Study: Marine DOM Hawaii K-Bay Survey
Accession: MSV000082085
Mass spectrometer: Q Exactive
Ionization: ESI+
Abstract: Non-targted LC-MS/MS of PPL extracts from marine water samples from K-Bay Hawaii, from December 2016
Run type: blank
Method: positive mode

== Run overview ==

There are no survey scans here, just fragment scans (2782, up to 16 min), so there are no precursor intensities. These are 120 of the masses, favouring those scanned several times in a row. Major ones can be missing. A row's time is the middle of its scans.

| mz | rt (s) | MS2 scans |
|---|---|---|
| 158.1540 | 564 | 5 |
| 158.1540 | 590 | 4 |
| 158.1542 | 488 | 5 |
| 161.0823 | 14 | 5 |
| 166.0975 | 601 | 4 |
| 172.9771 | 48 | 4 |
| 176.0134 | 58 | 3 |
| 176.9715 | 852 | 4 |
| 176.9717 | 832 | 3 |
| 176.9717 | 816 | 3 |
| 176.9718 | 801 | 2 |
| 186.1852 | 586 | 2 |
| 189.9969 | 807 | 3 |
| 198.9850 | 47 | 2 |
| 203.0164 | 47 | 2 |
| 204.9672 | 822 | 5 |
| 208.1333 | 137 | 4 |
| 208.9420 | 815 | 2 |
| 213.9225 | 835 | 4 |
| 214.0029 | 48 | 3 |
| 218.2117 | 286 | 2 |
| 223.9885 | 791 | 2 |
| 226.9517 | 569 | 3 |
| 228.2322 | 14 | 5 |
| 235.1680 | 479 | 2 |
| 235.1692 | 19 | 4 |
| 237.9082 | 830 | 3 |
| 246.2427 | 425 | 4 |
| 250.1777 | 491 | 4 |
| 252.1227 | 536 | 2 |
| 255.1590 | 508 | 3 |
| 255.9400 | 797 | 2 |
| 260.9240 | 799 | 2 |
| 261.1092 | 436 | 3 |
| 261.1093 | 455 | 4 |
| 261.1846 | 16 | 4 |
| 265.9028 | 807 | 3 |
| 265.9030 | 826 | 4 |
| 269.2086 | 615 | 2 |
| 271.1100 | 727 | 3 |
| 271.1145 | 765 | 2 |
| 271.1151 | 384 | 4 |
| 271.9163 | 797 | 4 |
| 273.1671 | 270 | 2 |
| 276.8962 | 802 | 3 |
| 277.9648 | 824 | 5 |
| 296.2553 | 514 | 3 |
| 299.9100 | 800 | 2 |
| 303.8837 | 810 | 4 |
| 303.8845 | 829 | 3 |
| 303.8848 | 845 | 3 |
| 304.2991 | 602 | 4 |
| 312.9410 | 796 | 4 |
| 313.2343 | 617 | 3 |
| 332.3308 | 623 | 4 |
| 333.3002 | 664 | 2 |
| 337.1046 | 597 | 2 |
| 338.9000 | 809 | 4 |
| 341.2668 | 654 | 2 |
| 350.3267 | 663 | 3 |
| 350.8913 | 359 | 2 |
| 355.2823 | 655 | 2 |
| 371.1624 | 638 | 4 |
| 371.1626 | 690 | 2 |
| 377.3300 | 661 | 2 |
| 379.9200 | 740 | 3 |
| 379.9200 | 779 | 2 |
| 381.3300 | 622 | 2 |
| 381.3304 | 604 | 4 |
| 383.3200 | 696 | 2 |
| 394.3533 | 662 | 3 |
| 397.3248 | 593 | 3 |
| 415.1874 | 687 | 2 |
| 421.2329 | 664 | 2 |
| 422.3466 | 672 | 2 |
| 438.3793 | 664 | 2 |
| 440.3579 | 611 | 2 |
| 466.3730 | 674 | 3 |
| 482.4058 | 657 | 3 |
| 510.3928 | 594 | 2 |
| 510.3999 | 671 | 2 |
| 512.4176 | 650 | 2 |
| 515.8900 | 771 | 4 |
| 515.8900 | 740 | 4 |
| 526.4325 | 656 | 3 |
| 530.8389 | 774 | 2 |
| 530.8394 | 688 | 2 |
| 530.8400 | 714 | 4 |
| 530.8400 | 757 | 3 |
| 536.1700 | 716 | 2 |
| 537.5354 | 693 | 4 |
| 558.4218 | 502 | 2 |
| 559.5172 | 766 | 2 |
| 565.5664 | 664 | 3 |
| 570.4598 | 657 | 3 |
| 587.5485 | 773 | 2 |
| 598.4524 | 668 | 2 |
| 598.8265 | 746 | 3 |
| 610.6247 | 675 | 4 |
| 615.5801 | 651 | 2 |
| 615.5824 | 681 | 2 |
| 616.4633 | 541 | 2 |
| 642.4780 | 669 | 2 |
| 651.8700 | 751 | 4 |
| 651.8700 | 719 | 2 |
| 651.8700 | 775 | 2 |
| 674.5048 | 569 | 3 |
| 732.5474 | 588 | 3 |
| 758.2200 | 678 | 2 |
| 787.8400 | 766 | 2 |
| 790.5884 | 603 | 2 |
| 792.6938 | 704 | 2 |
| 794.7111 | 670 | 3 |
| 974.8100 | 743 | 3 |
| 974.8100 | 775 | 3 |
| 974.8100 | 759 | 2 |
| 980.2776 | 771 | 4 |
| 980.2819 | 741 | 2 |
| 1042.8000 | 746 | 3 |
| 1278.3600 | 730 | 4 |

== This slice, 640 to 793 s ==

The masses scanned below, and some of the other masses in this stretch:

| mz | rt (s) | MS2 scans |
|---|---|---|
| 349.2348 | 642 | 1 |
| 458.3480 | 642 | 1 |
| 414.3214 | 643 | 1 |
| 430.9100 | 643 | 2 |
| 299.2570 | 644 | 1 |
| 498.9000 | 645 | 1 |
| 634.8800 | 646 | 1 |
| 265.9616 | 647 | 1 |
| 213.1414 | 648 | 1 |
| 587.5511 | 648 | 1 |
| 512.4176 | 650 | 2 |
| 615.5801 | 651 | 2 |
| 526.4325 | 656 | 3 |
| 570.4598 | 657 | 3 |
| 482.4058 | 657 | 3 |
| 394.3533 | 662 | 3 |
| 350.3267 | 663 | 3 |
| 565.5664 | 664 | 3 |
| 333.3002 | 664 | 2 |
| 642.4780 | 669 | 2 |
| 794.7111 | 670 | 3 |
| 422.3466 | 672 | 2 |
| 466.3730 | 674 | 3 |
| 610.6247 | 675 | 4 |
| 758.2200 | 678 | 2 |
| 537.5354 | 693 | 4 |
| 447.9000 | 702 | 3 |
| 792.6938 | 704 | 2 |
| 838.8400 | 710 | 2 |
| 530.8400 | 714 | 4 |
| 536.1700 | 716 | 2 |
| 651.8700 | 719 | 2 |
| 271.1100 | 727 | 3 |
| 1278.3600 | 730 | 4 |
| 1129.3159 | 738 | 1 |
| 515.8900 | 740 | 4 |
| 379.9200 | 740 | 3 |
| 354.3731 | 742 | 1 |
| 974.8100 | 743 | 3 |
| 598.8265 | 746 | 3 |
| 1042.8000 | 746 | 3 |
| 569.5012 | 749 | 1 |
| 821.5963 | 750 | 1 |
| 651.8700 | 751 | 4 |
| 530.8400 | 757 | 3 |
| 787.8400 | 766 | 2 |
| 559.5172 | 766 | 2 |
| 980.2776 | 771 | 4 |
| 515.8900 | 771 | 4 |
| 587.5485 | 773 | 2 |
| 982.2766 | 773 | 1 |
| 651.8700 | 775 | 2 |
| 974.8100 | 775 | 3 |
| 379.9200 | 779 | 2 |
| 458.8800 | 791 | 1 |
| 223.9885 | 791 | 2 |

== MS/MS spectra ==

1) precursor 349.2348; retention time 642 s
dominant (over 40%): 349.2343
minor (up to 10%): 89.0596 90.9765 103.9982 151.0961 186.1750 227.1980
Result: Best ion formula, uncertain: C19H34NaO4+. This ion alone may not settle the call.

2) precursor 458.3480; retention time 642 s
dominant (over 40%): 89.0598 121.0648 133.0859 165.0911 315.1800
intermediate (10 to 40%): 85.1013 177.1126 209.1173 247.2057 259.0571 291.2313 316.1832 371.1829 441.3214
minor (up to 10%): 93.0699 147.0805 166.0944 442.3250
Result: Likely formula C25H44O6 ([M+NH4]+, ion C25H48NO6+). Class: Benzene and substituted derivatives.
Peak assignments: 85.1013 C6H13+; 93.0699 C7H9+; 121.0648 C8H9O+; 147.0805 C10H11O+; 165.0911 C10H13O2+; 209.1173 C12H17O3+; 247.2057 C17H27O+; 315.1800 C16H27O6+; 441.3214 C25H45O6+ (loss of NH3)
Candidates for C25H44O6 [M+NH4]+, with the chance of each: 28% CCCCCCC(C)(C)c1ccc(OCCOCCOCCOCCOCCO)cc1; 14% CCCCCCCCCc1ccc(OCCOCCOCCOCCOCCO)cc1; 58% something else

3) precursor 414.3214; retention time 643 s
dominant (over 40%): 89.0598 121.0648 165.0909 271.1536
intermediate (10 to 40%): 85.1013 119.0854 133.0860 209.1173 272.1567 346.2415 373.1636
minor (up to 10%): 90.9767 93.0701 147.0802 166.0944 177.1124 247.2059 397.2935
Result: Tentatively nonoxynol 4, CCCCCCCCCc1ccc(OCCOCCOCCOCCO)cc1 or a related isomer (C23H40O5, [M+NH4]+).
Peak assignments: 85.1013 C6H13+; 93.0701 C7H9+; 119.0854 C9H11+; 121.0648 C8H9O+; 147.0802 C10H11O+; 165.0909 C10H13O2+; 209.1173 C12H17O3+; 271.1536 C14H23O5+; 397.2935 C23H41O5+ (loss of NH3)

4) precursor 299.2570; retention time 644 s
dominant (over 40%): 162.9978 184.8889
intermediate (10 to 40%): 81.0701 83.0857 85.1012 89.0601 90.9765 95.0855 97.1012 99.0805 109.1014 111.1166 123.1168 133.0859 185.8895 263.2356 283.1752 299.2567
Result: Best ion formula, uncertain: C18H35O3+. This scan alone may not settle the call.
Peak assignments: 81.0701 C6H9+; 83.0857 C6H11+; 85.1012 C6H13+; 95.0855 C7H11+; 97.1012 C7H13+; 99.0805 C6H11O+; 109.1014 C8H13+; 111.1166 C8H15+; 123.1168 C9H15+; 299.2567 C18H35O3+ precursor
Candidates for C18H34O3 [M+H]+, with the chance of each: 22% FA 18:1+1O, CCCCCCCCC1OC1CCCCCCCC(=O)O; 4% 10-Oxooctadecanoic acid, CCCCCCCCC(=O)CCCCCCCCC(=O)O; 3% 12-Oxooctadecanoic acid, CCCCCCC(=O)CCCCCCCCCCC(=O)O; 71% something else

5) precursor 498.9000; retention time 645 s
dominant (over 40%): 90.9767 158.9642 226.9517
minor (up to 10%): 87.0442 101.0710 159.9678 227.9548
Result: Likely salt cluster ion.

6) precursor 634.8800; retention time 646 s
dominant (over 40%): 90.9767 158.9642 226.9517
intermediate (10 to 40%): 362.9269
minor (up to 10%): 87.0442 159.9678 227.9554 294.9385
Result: Likely salt cluster ion.

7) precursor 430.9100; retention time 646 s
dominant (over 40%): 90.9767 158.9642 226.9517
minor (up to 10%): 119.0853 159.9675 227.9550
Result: Likely salt cluster ion.

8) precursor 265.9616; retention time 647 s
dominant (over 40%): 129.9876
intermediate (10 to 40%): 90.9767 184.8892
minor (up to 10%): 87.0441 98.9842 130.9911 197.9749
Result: Likely inorganic or metal-containing ion.

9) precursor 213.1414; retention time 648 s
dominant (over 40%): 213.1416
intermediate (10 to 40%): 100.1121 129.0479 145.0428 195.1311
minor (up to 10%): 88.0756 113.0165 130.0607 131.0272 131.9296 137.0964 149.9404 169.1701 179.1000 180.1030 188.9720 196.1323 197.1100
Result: Mass differences fit H2O to 195.1311. No formula scored well. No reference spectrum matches.

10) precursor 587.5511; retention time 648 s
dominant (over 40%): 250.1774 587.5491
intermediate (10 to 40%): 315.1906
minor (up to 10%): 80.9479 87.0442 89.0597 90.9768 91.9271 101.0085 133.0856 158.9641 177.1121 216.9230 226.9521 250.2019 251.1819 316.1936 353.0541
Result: Likely inorganic or metal-containing ion. This scan alone may not settle the call.

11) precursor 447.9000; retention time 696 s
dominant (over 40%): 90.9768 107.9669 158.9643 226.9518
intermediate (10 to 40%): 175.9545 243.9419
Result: Likely inorganic or metal-containing ion.

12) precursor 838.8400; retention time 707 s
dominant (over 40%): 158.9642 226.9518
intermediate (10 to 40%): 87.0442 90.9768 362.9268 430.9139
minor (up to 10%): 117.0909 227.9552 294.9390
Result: No formula scored well. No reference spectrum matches.

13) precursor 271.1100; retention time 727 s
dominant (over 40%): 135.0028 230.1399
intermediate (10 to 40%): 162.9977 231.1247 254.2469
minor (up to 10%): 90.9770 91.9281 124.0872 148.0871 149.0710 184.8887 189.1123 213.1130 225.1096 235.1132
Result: No formula scored well. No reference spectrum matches.

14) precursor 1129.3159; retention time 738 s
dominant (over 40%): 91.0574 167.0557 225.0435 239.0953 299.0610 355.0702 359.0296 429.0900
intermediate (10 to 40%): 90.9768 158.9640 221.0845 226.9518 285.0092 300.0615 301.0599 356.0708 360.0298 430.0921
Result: Likely siloxane background ion.

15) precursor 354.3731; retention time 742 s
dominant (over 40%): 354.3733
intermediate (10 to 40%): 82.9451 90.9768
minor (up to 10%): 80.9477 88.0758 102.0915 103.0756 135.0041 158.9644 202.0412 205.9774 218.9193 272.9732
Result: No formula scored well. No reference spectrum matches.

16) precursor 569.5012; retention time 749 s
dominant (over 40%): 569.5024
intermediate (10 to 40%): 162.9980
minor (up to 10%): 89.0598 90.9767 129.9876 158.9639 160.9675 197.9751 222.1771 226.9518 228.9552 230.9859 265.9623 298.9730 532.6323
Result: Likely inorganic or metal-containing ion.

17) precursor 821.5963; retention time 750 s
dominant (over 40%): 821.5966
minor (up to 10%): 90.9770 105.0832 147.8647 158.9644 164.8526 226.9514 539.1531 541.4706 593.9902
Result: Composition C42H86NaO13+; not identified further. This ion alone may not settle the call.

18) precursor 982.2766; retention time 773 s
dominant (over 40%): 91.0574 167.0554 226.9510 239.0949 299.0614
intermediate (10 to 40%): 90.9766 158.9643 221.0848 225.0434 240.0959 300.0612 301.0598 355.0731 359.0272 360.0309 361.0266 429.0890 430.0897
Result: Likely siloxane background ion.

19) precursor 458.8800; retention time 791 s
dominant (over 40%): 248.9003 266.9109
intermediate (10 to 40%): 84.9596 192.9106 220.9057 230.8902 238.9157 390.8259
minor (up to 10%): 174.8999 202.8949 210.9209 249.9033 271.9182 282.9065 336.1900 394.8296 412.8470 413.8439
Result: Likely inorganic or metal-containing ion.

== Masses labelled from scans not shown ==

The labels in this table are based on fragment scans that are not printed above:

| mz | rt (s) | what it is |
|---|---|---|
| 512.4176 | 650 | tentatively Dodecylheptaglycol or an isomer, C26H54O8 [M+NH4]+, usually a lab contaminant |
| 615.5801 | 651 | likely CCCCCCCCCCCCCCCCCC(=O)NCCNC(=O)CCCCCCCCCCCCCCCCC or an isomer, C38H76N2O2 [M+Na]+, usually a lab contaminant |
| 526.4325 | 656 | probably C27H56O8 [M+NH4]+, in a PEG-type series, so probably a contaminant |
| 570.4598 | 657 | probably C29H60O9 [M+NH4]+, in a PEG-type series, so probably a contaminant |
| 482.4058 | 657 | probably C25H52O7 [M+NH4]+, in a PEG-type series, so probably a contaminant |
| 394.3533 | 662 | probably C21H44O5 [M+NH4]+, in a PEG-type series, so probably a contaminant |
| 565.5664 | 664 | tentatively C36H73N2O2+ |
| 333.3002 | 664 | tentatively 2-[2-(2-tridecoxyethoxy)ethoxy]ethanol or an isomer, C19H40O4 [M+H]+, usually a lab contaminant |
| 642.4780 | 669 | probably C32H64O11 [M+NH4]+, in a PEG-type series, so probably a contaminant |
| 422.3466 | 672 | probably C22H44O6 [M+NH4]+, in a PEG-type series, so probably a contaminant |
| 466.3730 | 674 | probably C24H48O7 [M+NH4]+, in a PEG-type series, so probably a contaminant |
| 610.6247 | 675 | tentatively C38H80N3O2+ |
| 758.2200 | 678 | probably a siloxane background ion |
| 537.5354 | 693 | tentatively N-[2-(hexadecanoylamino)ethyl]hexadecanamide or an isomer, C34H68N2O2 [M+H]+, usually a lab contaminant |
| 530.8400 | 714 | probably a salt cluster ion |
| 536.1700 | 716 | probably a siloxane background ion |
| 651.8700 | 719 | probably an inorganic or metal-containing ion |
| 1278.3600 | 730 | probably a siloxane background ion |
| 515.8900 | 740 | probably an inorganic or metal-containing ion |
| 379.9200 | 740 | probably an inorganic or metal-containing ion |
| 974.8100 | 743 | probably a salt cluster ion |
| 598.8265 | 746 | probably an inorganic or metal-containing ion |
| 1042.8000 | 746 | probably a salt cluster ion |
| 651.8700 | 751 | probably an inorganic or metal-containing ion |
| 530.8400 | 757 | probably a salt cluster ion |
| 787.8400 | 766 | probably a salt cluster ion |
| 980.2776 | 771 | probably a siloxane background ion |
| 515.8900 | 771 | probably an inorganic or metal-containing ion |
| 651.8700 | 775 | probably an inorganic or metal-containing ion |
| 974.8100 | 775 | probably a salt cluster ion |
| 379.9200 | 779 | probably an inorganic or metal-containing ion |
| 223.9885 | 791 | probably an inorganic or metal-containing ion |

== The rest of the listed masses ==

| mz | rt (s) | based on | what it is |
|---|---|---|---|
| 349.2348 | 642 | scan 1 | tentatively C19H34NaO4+ |
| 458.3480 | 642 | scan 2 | probably C25H44O6 [M+NH4]+, in a PEG-type series, so probably a contaminant |
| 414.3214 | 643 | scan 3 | tentatively nonoxynol 4 or an isomer, C23H40O5 [M+NH4]+, usually a lab contaminant |
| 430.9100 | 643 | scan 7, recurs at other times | probably a salt cluster ion (perhaps background, or a peak's tail) |
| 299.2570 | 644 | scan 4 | tentatively C18H35O3+ |
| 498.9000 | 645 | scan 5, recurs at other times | probably a salt cluster ion (perhaps background, or a peak's tail) |
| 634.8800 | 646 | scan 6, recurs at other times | probably a salt cluster ion (perhaps background, or a peak's tail) |
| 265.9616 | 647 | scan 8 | probably an inorganic or metal-containing ion |
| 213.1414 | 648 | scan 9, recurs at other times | unknown (perhaps background, or a peak's tail) |
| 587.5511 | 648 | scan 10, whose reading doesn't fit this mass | unknown |
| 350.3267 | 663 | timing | probably [M+NH4]+ of the molecule that gives 333.3002 (tentatively 2-[2-(2-tridecoxyethoxy)ethoxy]ethanol or an isomer), usually a lab contaminant |
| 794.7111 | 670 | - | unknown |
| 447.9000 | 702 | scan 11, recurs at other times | probably an inorganic or metal-containing ion (perhaps background, or a peak's tail) |
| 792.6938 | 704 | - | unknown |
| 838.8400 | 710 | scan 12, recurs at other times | unknown (perhaps background, or a peak's tail) |
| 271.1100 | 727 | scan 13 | unknown |
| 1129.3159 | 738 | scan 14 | probably a siloxane background ion |
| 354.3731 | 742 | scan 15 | unknown |
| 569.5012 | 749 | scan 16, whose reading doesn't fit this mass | unknown |
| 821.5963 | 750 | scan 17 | probably C42H86NaO13+ |
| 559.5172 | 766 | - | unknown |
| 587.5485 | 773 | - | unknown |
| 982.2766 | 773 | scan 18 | probably a siloxane background ion |
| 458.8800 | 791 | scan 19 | probably an inorganic or metal-containing ion |

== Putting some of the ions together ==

- At 664 s, 2 masses probably come from one molecule, tentatively 2-[2-(2-tridecoxyethoxy)ethoxy]ethanol or an isomer (C19H40O4), usually a lab contaminant: 333.3002 [M+H]+ and 350.3267 [M+NH4]+.